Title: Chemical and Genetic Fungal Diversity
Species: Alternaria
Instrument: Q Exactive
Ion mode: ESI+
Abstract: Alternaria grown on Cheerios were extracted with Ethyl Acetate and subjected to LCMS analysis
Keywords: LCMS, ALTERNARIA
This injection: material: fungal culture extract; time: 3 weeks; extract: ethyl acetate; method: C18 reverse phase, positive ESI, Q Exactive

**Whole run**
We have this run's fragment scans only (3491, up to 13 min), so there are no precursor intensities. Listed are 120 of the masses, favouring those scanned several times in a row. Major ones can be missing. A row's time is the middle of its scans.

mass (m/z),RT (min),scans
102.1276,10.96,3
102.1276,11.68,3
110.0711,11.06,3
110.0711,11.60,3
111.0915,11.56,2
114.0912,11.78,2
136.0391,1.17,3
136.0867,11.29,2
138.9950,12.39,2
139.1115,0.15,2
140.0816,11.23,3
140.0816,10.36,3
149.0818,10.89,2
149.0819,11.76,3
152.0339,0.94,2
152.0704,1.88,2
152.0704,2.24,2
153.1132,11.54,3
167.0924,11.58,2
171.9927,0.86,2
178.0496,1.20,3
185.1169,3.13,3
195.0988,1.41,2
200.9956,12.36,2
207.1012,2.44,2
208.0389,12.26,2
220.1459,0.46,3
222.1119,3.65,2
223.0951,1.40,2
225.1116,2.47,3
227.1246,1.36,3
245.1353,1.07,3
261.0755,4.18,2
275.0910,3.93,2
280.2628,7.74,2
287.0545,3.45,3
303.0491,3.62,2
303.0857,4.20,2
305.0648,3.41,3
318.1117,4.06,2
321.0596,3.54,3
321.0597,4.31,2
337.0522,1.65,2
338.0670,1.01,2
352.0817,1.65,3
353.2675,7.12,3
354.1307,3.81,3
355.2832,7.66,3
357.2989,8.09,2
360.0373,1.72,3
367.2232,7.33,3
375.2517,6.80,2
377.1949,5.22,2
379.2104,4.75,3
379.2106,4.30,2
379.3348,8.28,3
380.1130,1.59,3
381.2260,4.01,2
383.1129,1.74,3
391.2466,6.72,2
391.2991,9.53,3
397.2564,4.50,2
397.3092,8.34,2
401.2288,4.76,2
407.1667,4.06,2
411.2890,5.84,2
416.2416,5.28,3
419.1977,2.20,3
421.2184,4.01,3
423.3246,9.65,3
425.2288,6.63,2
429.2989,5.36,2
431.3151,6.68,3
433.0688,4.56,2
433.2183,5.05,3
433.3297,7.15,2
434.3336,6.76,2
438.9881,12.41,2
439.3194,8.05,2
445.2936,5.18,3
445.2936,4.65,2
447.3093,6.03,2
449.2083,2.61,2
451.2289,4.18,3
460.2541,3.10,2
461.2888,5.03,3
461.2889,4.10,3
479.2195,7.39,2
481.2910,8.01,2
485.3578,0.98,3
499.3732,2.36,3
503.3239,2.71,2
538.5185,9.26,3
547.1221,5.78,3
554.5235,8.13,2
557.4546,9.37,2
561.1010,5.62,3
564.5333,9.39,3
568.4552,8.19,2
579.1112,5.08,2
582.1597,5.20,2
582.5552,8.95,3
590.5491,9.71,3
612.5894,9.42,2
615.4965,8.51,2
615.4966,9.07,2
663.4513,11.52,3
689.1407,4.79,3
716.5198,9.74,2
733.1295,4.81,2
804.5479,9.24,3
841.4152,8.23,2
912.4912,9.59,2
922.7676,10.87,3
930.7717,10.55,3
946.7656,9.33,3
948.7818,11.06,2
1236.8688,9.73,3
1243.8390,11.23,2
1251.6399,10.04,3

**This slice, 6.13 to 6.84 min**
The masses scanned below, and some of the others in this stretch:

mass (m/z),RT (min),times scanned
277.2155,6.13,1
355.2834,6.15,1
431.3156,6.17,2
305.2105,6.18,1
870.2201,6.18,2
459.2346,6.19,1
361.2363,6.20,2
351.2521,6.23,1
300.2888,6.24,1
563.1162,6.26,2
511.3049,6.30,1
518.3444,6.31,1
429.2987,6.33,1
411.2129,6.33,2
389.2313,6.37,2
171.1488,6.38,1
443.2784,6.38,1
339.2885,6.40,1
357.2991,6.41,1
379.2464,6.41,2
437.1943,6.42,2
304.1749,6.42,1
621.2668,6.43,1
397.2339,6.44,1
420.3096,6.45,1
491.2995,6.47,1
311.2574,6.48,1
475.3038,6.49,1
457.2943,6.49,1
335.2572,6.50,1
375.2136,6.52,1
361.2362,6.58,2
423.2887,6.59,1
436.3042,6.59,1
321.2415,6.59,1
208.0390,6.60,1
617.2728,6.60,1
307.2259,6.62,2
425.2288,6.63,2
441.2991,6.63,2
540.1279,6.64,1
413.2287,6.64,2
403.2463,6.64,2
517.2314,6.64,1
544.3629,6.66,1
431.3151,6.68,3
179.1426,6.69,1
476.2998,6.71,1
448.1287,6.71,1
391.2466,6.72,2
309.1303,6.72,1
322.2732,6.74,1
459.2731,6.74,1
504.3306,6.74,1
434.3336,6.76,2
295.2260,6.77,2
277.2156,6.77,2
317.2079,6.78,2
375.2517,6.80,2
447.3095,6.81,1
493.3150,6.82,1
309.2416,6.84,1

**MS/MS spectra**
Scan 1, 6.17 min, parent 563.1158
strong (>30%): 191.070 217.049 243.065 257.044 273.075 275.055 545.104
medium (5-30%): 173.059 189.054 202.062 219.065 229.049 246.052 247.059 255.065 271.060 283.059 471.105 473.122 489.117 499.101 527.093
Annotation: Ion C29H23O12+, likely [M+H]+ of C29H22O12; structure open.
Peak assignments: 499.101 = C28H19O9+ (loss of CH2O2 + H2O) | 489.117 = C27H21O9+ (loss of C2H2O3) | 473.122 = C27H21O8+ (loss of C2H2O4) | 471.105 = C27H19O8+ (loss of C2H4O4) | 283.059 = C16H11O5+ | 275.055 = C14H11O6+ | 273.075 = C15H13O5+ | 271.060 = C15H11O5+ | 257.044 = C14H9O5+ | 255.065 = C15H11O4+ | 247.059 = C13H11O5+ | 246.052 = C13H10O5+• | 243.065 = C14H11O4+ | 229.049 = C13H9O4+ | 219.065 = C12H11O4+ | 217.049 = C12H9O4+ | 202.062 = C12H10O3+• | 191.070 = C11H11O3+ | 189.054 = C11H9O3+ | 173.059 = C11H9O2+

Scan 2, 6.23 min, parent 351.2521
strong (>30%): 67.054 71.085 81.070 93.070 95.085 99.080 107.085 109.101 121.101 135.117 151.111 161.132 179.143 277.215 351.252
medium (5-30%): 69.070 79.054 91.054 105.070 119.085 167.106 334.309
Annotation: Composition C21H35O4+; not identified further.
Peak assignments: 351.252 = C21H35O4+ precursor | 277.215 = C18H29O2+ (loss of C3H6O2) | 179.143 = C12H19O+ | 167.106 = C10H15O2+ | 161.132 = C12H17+ | 151.111 = C10H15O+ | 135.117 = C10H15+ | 119.085 = C9H11+ | 109.101 = C8H13+ | 107.085 = C8H11+ | 105.070 = C8H9+ | 99.080 = C6H11O+ | 95.085 = C7H11+ | 93.070 = C7H9+ | 91.054 = C7H7+ | 81.070 = C6H9+ | 79.054 = C6H7+ | 71.085 = C5H11+ | 69.070 = C5H9+ | 67.054 = C5H7+

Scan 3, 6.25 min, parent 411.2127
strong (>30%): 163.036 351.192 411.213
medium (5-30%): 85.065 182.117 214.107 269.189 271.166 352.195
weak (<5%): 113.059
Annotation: Ion C23H32NaO5+, likely [M+Na]+ of C23H32O5; structure open.
Peak assignments: 411.213 = C23H32NaO5+ precursor | 351.192 = C21H28NaO3+ (loss of C2H4O2) | 271.166 = C16H24NaO2+ | 269.189 = C19H25O+ | 163.036 = C7H8NaO3+ | 113.059 = C6H9O2+ | 85.065 = C5H9O+

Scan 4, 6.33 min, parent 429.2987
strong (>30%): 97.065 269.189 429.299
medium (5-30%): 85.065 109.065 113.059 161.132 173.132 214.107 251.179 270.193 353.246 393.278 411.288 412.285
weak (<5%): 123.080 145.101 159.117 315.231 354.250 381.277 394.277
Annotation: Composition C27H41O4+; not identified further.
Peak assignments: 429.299 = C27H41O4+ precursor | 411.288 = C27H39O3+ (loss of H2O) | 393.278 = C27H37O2+ (loss of 2 H2O) | 381.277 = C26H37O2+ (loss of CH4O2) | 353.246 = C24H33O2+ (loss of C3H8O2) | 315.231 = C21H31O2+ | 269.189 = C19H25O+ | 251.179 = C19H23+ | 173.132 = C13H17+ | 161.132 = C12H17+ | 159.117 = C12H15+ | 145.101 = C11H13+ | 123.080 = C8H11O+ | 113.059 = C6H9O2+ | 109.065 = C7H9O+ | 97.065 = C6H9O+ | 85.065 = C5H9O+

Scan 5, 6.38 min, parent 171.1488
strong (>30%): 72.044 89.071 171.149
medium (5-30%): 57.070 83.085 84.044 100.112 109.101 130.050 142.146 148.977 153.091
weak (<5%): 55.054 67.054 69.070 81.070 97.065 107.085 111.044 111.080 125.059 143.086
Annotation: Ion C9H19N2O+, likely [M+H]+ of C9H18N2O; structure open.
Ranked candidates for C9H18N2O [M+H]+: 3-Cyclohexyl-1,1-dimethylurea, CN(C)C(=O)NC1CCCCC1, p=0.15 | something else, p=0.85
Peak assignments: 171.149 = C9H19N2O+ precursor | 111.080 = C7H11O+ (loss of C2H8N2) | 109.101 = C8H13+ (loss of CH6N2O) | 107.085 = C8H11+ | 100.112 = C6H14N+ (loss of C3H5NO) | 97.065 = C6H9O+ (loss of C3H10N2) | 89.071 = C3H9N2O+ (loss of C6H10) | 84.044 = C4H6NO+ (loss of C5H13N) | 83.085 = C6H11+ (loss of C3H8N2O) | 81.070 = C6H9+ (loss of C3H10N2O) | 72.044 = C3H6NO+ (loss of C6H13N) | 69.070 = C5H9+ | 67.054 = C5H7+ | 57.070 = C4H9+ | 55.054 = C4H7+

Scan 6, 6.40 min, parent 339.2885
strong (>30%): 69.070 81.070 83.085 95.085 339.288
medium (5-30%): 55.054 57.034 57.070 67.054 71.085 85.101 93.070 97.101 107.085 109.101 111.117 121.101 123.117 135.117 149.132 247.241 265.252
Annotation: Composition C21H39O3+; not identified further. Class: Glycerolipids.
Peak assignments: 339.288 = C21H39O3+ precursor | 265.252 = C18H33O+ (loss of C3H6O2) | 247.241 = C18H31+ (loss of C3H8O3) | 149.132 = C11H17+ | 135.117 = C10H15+ | 123.117 = C9H15+ | 111.117 = C8H15+ | 109.101 = C8H13+ | 107.085 = C8H11+ | 97.101 = C7H13+ | 95.085 = C7H11+ | 93.070 = C7H9+ | 85.101 = C6H13+ | 83.085 = C6H11+ | 81.070 = C6H9+ | 71.085 = C5H11+ | 69.070 = C5H9+ | 67.054 = C5H7+ | 57.070 = C4H9+ | 57.034 = C3H5O+ | 55.054 = C4H7+

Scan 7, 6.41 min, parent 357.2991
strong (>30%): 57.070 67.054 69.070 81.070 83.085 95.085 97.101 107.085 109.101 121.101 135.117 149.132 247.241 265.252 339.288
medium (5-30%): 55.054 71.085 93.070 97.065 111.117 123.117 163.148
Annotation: C21H40O4, seen as [M+H]+: MG 18:1. The chain is known only by its carbons and double bonds.
Peak assignments: 339.288 = C21H39O3+ (loss of H2O) | 265.252 = C18H33O+ (loss of C3H8O3) | 247.241 = C18H31+ | 163.148 = C12H19+ | 149.132 = C11H17+ | 135.117 = C10H15+ | 123.117 = C9H15+ | 111.117 = C8H15+ | 109.101 = C8H13+ | 107.085 = C8H11+ | 97.101 = C7H13+ | 97.065 = C6H9O+ | 95.085 = C7H11+ | 93.070 = C7H9+ | 83.085 = C6H11+ | 81.070 = C6H9+ | 71.085 = C5H11+ | 69.070 = C5H9+ | 67.054 = C5H7+ | 57.070 = C4H9+ | 55.054 = C4H7+

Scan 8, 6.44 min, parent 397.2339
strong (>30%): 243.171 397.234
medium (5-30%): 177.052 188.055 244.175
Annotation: Ion C23H34NaO4+, likely [M+Na]+ of C23H34O4; structure open.
Peak assignments: 397.234 = C23H34NaO4+ precursor | 243.171 = C15H24NaO+ | 177.052 = C8H10NaO3+

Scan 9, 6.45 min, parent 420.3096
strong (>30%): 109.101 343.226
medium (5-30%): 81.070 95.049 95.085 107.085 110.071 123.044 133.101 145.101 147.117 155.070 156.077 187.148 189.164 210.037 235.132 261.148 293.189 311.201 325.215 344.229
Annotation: Ion C25H42NO4+, likely [M+NH4]+ of C25H38O4; structure open.
Peak assignments: 343.226 = C22H31O3+ | 325.215 = C22H29O2+ | 261.148 = C16H21O3+ | 235.132 = C14H19O3+ | 189.164 = C14H21+ | 187.148 = C14H19+ | 155.070 = C8H11O3+ | 147.117 = C11H15+ | 145.101 = C11H13+ | 133.101 = C10H13+ | 123.044 = C7H7O2+ | 109.101 = C8H13+ | 107.085 = C8H11+ | 95.085 = C7H11+ | 95.049 = C6H7O+ | 81.070 = C6H9+

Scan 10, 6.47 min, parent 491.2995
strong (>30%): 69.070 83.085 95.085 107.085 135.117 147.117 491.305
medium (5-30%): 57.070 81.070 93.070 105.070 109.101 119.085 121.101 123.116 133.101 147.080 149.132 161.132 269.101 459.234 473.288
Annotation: Composition C28H43O7+; not identified further.
Peak assignments: 491.305 = C28H43O7+ precursor | 473.288 = C28H41O6+ (loss of H2O) | 269.101 = C13H17O6+ | 161.132 = C12H17+ | 149.132 = C11H17+ | 147.117 = C11H15+ | 147.080 = C10H11O+ | 135.117 = C10H15+ | 133.101 = C10H13+ | 123.116 = C9H15+ | 119.085 = C9H11+ | 109.101 = C8H13+ | 107.085 = C8H11+ | 105.070 = C8H9+ | 95.085 = C7H11+ | 93.070 = C7H9+ | 83.085 = C6H11+ | 81.070 = C6H9+ | 69.070 = C5H9+ | 57.070 = C4H9+

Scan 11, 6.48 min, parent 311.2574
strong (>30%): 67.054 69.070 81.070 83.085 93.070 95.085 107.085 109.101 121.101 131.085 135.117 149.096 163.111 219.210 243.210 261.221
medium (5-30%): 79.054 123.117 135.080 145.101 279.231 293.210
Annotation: Composition C19H35O3+; not identified further. Class: Fatty Acyls.
Peak assignments: 279.231 = C18H31O2+ (loss of CH4O) | 261.221 = C18H29O+ | 243.210 = C18H27+ | 219.210 = C16H27+ (loss of C3H8O3) | 163.111 = C11H15O+ | 149.096 = C10H13O+ | 145.101 = C11H13+ | 135.117 = C10H15+ | 135.080 = C9H11O+ | 131.085 = C10H11+ | 123.117 = C9H15+ | 109.101 = C8H13+ | 107.085 = C8H11+ | 95.085 = C7H11+ | 93.070 = C7H9+ | 83.085 = C6H11+ | 81.070 = C6H9+ | 79.054 = C6H7+ | 69.070 = C5H9+ | 67.054 = C5H7+

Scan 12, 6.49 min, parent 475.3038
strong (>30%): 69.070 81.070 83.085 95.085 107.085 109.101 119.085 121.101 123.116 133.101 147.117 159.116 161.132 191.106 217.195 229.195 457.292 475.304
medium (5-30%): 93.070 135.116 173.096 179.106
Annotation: Composition C28H43O6+; not identified further.
Peak assignments: 475.304 = C28H43O6+ precursor | 457.292 = C28H41O5+ (loss of H2O) | 229.195 = C17H25+ | 217.195 = C16H25+ | 191.106 = C12H15O2+ | 179.106 = C11H15O2+ | 173.096 = C12H13O+ | 161.132 = C12H17+ | 159.116 = C12H15+ | 147.117 = C11H15+ | 135.116 = C10H15+ | 133.101 = C10H13+ | 123.116 = C9H15+ | 119.085 = C9H11+ | 109.101 = C8H13+ | 107.085 = C8H11+ | 95.085 = C7H11+ | 93.070 = C7H9+ | 83.085 = C6H11+ | 81.070 = C6H9+ | 69.070 = C5H9+

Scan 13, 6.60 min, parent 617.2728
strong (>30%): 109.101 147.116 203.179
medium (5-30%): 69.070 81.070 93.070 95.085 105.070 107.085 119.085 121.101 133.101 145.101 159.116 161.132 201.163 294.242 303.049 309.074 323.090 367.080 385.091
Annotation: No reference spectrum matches. No confident formula. Fragments with one fitting formula: 161.132 C12H17+, 159.116 C12H15+, 147.116 C11H15+, 145.101 C11H13+, 133.101 C10H13+, 119.085 C9H11+, 109.101 C8H13+, 107.085 C8H11+, 105.070 C8H9+, 95.085 C7H11+, 93.070 C7H9+, 81.070 C6H9+, 69.070 C5H9+.

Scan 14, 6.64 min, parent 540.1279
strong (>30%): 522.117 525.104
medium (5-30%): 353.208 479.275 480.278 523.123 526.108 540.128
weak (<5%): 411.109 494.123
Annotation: [M+H]+ of C30H21NO9; a weak lead is Fredericamycin A, CC=CC=Cc1cc2cc3c(c(O)c2c(=O)[nH]1)C1(CC3)C(O)=c2c(=O)c3c(=O)cc(OC)c(=O)c=3c(=O)c2=C1O or something close to it. Class: Isoquinolines and derivatives.
Ranked candidates for C30H21NO9 [M+H]+: Fredericamycin A, CC=CC=Cc1cc2cc3c(c(O)c2c(=O)[nH]1)C1(CC3)C(O)=c2c(=O)c3c(=O)cc(OC)c(=O)c=3c(=O)c2=C1O, p=0.29 | CC=CC=Cc1cc2cc3c(c(O)c2c(=O)[nH]1)CC1(C3)C(O)=c2c(=O)c3c(=O)cc(OC)c(=O)c=3c(=O)c2=C1O, p=0.06 | something else, p=0.65
Peak assignments: 540.128 = C30H22NO9+ precursor | 525.104 = C29H19NO9+• | 522.117 = C30H20NO8+ (loss of H2O) | 494.123 = C29H20NO7+ (loss of CH2O2)

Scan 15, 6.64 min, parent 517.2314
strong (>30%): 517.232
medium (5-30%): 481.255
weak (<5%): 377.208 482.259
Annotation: Ion C27H39ClNaO6+, likely [M+Na]+ of C27H39ClO6; structure open.
Peak assignments: 517.232 = C27H39ClNaO6+ precursor | 481.255 = C27H38NaO6+ (loss of HCl)

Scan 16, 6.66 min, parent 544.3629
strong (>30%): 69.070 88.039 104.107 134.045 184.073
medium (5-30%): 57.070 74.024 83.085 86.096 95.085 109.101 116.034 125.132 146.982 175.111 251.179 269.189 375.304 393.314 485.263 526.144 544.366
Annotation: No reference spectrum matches. Candidate ion formulas, none certain: C32H50NO6+, score 0.56. If C32H50NO6+: fragment formulas: 393.314 C28H41O+, 375.304 C28H39+, 269.189 C19H25O+, 251.179 C19H23+, 175.111 C12H15O+, 125.132 C9H17+, 109.101 C8H13+, 95.085 C7H11+, 83.085 C6H11+, 69.070 C5H9+, 57.070 C4H9+.

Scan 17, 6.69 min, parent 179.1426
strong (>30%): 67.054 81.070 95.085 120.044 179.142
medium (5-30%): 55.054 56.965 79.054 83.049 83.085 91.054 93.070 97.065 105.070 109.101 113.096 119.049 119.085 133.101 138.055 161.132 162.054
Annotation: Composition C12H19O+; not identified further.
Peak assignments: 179.142 = C12H19O+ precursor | 161.132 = C12H17+ (loss of H2O) | 133.101 = C10H13+ (loss of C2H6O) | 119.085 = C9H11+ (loss of C3H8O) | 113.096 = C7H13O+ (loss of C5H6) | 109.101 = C8H13+ (loss of C4H6O) | 105.070 = C8H9+ (loss of C4H10O) | 97.065 = C6H9O+ (loss of C6H10) | 95.085 = C7H11+ (loss of C5H8O) | 93.070 = C7H9+ (loss of C5H10O) | 91.054 = C7H7+ (loss of C5H12O) | 83.085 = C6H11+ (loss of C6H8O) | 83.049 = C5H7O+ (loss of C7H12) | 81.070 = C6H9+ (loss of C6H10O) | 79.054 = C6H7+ | 67.054 = C5H7+ | 55.054 = C4H7+

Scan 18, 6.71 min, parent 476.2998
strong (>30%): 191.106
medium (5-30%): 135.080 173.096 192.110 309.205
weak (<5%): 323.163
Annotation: [M+NH4]+ of C27H38O6, probably CCCCOCCOCC(O)COc1ccc(C(C)(C)c2ccc(OCC3CO3)cc2)cc1.
Ranked candidates for C27H38O6 [M+NH4]+: CCCCOCCOCC(O)COc1ccc(C(C)(C)c2ccc(OCC3CO3)cc2)cc1, p=0.78 | something else, p=0.22
Peak assignments: 309.205 = C18H29O4+ (piece *C(C)(C)c1ccc(OCC(O)COCCOCCCC)cc1) | 191.106 = C12H15O2+ (piece *C(C)(C)c1ccc(OCC2CO2)cc1) | 173.096 = C12H13O+ | 135.080 = C9H11O+

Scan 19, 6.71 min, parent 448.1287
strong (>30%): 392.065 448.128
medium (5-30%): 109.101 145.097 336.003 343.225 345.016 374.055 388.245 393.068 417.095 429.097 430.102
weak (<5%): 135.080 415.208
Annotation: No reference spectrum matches. No confident formula. Losses from the precursor: C4H8 to 392.065. Fragments with one fitting formula: 145.097 C6H13N2O2+, 109.101 C8H13+.

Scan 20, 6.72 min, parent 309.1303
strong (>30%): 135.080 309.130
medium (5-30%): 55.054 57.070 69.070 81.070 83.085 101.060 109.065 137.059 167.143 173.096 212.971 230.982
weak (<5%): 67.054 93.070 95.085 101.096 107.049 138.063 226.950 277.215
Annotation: Ion C14H22NaO6+, likely [M+Na]+ of C14H22O6; structure open. A better scan would help confirm this.
Peak assignments: 309.130 = C14H22NaO6+ precursor | 173.096 = C12H13O+ | 167.143 = C11H19O+ | 137.059 = C8H9O2+ | 135.080 = C9H11O+ | 109.065 = C7H9O+ | 107.049 = C7H7O+ | 101.096 = C6H13O+ | 101.060 = C5H9O2+ | 95.085 = C7H11+ | 93.070 = C7H9+ | 83.085 = C6H11+ | 81.070 = C6H9+ | 69.070 = C5H9+ | 67.054 = C5H7+ | 57.070 = C4H9+ | 55.054 = C4H7+

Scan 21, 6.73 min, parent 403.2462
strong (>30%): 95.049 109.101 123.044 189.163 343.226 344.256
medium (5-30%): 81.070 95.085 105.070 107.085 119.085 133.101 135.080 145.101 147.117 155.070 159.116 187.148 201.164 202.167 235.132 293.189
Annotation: Ion C24H35O5+, likely [M+H]+ of C24H34O5; structure open. Class: Prenol lipids.
Peak assignments: 343.226 = C22H31O3+ (loss of C2H4O2) | 293.189 = C21H25O+ | 235.132 = C14H19O3+ | 201.164 = C15H21+ | 189.163 = C14H21+ | 187.148 = C14H19+ | 159.116 = C12H15+ | 155.070 = C8H11O3+ | 147.117 = C11H15+ | 145.101 = C11H13+ | 135.080 = C9H11O+ | 133.101 = C10H13+ | 123.044 = C7H7O2+ | 119.085 = C9H11+ | 109.101 = C8H13+ | 107.085 = C8H11+ | 105.070 = C8H9+ | 95.085 = C7H11+ | 95.049 = C6H7O+ | 81.070 = C6H9+

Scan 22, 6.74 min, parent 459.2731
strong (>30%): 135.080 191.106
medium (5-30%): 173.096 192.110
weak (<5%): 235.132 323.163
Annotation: Appears at about the same time as scan 18, and the two masses fit one molecule, C27H38O6, as [M+NH4]+ there and [M+H]+ here. [M+H]+ of C27H38O6, probably CCCCOCCOCC(O)COc1ccc(C(C)(C)c2ccc(OCC3CO3)cc2)cc1.
Ranked candidates for C27H38O6 [M+H]+: CCCCOCCOCC(O)COc1ccc(C(C)(C)c2ccc(OCC3CO3)cc2)cc1, p=0.71 | something else, p=0.29
Peak assignments: 235.132 = C14H19O3+ | 191.106 = C12H15O2+ (piece *C(C)(C)c1ccc(OCC2CO2)cc1) | 173.096 = C12H13O+ | 135.080 = C9H11O+

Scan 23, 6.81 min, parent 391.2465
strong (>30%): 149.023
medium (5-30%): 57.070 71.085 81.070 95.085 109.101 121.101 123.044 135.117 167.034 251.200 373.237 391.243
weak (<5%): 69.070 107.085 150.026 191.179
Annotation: Composition C23H35O5+; not identified further. A better scan would help confirm this.
Peak assignments: 391.243 = C23H35O5+ precursor | 373.237 = C23H33O4+ (loss of H2O) | 251.200 = C16H27O2+ | 191.179 = C14H23+ | 167.034 = C8H7O4+ | 149.023 = C8H5O3+ | 135.117 = C10H15+ | 123.044 = C7H7O2+ | 109.101 = C8H13+ | 107.085 = C8H11+ | 95.085 = C7H11+ | 81.070 = C6H9+ | 71.085 = C5H11+ | 69.070 = C5H9+ | 57.070 = C4H9+

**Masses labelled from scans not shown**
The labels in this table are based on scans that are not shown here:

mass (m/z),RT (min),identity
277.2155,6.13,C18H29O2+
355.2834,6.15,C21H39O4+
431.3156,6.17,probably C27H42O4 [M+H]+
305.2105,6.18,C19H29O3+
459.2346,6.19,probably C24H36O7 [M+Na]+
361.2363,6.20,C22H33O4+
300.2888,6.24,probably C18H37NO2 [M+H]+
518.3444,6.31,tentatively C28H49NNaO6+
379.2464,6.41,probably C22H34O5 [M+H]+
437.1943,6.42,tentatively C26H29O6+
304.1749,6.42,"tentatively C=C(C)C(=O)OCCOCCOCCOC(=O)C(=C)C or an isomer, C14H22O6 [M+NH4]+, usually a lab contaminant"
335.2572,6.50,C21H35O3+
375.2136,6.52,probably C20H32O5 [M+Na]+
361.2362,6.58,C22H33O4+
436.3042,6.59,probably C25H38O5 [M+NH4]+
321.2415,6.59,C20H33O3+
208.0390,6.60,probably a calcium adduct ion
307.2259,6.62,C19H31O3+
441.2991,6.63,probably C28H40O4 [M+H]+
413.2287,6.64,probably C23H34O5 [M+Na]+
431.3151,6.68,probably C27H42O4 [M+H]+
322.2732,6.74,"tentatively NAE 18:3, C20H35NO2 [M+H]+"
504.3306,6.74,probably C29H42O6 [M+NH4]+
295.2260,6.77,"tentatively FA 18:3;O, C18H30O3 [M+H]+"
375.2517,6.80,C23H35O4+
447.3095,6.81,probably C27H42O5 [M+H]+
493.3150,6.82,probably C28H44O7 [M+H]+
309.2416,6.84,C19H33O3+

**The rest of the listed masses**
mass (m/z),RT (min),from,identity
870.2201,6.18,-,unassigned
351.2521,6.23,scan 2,C21H35O4+
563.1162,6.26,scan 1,probably C29H22O12 [M+H]+
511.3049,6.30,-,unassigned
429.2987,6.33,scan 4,C27H41O4+
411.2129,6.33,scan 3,probably C23H32O5 [M+Na]+
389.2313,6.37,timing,probably [M+H]+ of the molecule that gives 411.2129 (C23H32O5)
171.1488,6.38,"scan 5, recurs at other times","probably C9H18N2O [M+H]+ (perhaps background, or a peak's tail)"
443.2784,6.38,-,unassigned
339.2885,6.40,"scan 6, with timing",probably [M+H-H2O]+ of the molecule that gives 357.2991 (putatively MG 18:1)
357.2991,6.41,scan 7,"putatively MG 18:1, C21H40O4 [M+H]+"
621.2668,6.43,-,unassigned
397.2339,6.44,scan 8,probably C23H34O4 [M+Na]+
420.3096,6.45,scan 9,probably C25H38O4 [M+NH4]+
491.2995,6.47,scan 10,C28H43O7+
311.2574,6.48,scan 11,C19H35O3+
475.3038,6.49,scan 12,C28H43O6+
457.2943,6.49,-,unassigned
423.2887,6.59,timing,probably [M+H-H2O]+ of the molecule that gives 441.2991 (C28H40O4)
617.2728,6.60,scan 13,unassigned
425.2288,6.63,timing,probably [M+Na]+ of the molecule that gives 403.2463 (C24H34O5)
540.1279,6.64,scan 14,"tentatively Fredericamycin A or an isomer, C30H21NO9 [M+H]+"
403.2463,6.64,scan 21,probably C24H34O5 [M+H]+
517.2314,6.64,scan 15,probably C27H39ClO6 [M+Na]+
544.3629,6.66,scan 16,unassigned
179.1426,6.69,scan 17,C12H19O+
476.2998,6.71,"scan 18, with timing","probably [M+NH4]+ of the molecule that gives 459.2731 (C27H38O6), usually a lab contaminant"
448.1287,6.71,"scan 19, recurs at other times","unassigned (perhaps background, or a peak's tail)"
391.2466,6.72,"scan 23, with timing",probably [M+H]+ of the molecule that gives 413.2287 (C23H34O5)
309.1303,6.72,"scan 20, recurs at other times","probably C14H22O6 [M+Na]+ (perhaps background, or a peak's tail)"
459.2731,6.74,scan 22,"likely CCCCOCCOCC(O)COc1ccc(C(C)(C)c2ccc(OCC3CO3)cc2)cc1, C27H38O6 [M+H]+, usually a lab contaminant"
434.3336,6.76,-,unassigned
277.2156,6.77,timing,probably [M+H-H2O]+ of the molecule that gives 295.2260 (tentatively FA 18:3;O)
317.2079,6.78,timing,probably [M+Na]+ of the molecule that gives 295.2260 (tentatively FA 18:3;O)

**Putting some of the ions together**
- At 6.33 min, 2 masses probably come from one molecule, C23H32O5: 411.2129 [M+Na]+ and 389.2313 [M+H]+.
- At 6.41 min, 2 masses probably come from one molecule, putatively MG 18:1 (C21H40O4): 357.2991 [M+H]+ and 339.2885 [M+H-H2O]+.
- At 6.63 min, 2 masses probably come from one molecule, C28H40O4: 441.2991 [M+H]+ and 423.2887 [M+H-H2O]+.
- At 6.64 min, 2 masses probably come from one molecule, C23H34O5: 413.2287 [M+Na]+ and 391.2466 [M+H]+.
- At 6.64 min, 2 masses probably come from one molecule, C24H34O5: 403.2463 [M+H]+ and 425.2288 [M+Na]+.
- At 6.74 min, 2 masses probably come from one molecule, likely CCCCOCCOCC(O)COc1ccc(C(C)(C)c2ccc(OCC3CO3)cc2)cc1 (C27H38O6), usually a lab contaminant: 459.2731 [M+H]+ and 476.2998 [M+NH4]+.
- At 6.77 min, 3 masses probably come from one molecule, tentatively FA 18:3;O (C18H30O3): 295.2260 [M+H]+, 317.2079 [M+Na]+ and 277.2156 [M+H-H2O]+.